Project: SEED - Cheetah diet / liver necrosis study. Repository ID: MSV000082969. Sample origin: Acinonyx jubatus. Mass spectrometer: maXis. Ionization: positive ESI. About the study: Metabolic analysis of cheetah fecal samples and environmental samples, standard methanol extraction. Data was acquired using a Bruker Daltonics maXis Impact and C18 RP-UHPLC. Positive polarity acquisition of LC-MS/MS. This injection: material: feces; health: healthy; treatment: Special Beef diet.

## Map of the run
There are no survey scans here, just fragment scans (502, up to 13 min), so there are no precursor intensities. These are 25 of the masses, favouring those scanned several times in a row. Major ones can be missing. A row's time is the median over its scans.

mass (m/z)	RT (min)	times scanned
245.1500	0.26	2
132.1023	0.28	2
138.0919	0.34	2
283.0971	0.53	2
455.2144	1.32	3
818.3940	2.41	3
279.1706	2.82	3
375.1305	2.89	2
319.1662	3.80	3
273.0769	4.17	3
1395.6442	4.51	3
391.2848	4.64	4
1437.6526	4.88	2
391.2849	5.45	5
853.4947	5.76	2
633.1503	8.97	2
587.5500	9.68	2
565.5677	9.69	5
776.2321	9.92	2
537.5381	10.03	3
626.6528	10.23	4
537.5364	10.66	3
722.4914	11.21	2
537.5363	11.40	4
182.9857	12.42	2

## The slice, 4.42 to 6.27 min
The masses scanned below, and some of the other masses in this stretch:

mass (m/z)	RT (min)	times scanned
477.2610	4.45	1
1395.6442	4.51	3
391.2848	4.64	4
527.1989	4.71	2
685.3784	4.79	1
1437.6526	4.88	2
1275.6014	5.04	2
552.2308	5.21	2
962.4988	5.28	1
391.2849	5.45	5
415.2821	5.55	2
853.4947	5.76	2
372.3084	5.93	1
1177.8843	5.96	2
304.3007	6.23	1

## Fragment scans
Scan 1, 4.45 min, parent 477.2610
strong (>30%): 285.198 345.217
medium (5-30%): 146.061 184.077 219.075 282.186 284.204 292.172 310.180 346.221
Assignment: Ion C25H37N2O7+, likely [M+H]+ of C25H36N2O7; structure open. (p = 0.83).
Annotated peaks:
  m/z 146.061 C9H8NO+
  m/z 184.077 C12H10NO+
  m/z 282.186 C19H24NO+
  m/z 285.198 C18H25N2O+
  m/z 310.180 C20H24NO2+
  m/z 345.217 C20H29N2O3+

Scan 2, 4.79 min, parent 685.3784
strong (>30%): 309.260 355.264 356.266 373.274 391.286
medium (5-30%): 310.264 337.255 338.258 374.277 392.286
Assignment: Ion formula probably C35H57O13+. (p = 0.66).
Annotated peaks:
  m/z 309.260 C23H33+
  m/z 337.255 C24H33O+
  m/z 355.264 C24H35O2+
  m/z 373.274 C24H37O3+
  m/z 391.286 C24H39O4+

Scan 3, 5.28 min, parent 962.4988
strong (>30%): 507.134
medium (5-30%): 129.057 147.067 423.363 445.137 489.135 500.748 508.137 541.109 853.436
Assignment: Ion formula probably C46H76NO20+. (p = 0.64).
Annotated peaks:
  m/z 423.363 C30H47O+
  m/z 445.137 C19H25O12+
  m/z 507.134 C20H27O15+
  m/z 853.436 C39H67NO19+•

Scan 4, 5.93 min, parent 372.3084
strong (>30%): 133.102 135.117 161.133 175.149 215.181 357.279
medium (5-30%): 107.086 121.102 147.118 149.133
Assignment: By mass alone: 161.133 C12H17+, 149.133 C11H17+, 147.118 C11H15+, 135.117 C10H15+, 133.102 C10H13+, 121.102 C9H13+, 107.086 C8H11+. Formula: undetermined. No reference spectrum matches.

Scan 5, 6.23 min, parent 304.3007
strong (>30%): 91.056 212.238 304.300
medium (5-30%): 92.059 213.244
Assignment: [M]+ of C21H38N; probably Benzododecinium, CCCCCCCCCCCC[N+](C)(C)Cc1ccccc1 or a near isomer. (p = 0.90). Likely class: Benzene and substituted derivatives. This scan alone may not settle the call.
Annotated peaks:
  m/z 212.238 C14H30N+ (C7H8 lost)
  m/z 304.300 C21H38N+ (precursor)

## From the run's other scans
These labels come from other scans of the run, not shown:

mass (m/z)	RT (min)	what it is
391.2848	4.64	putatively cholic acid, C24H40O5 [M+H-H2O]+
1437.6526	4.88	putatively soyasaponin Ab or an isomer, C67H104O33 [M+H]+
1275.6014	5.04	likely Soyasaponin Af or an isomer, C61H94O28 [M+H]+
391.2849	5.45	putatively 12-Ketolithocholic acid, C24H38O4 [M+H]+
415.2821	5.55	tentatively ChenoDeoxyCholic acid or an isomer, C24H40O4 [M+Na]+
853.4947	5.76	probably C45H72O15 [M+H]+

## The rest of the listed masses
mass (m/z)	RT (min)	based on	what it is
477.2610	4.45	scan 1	probably C25H36N2O7 [M+H]+
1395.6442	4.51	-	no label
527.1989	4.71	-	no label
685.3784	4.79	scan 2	tentatively C35H57O13+
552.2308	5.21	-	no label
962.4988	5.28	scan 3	tentatively C46H76NO20+
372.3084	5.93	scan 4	no label
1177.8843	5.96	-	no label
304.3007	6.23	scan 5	likely Benzododecinium or an isomer, C21H38N [M]+, usually a lab contaminant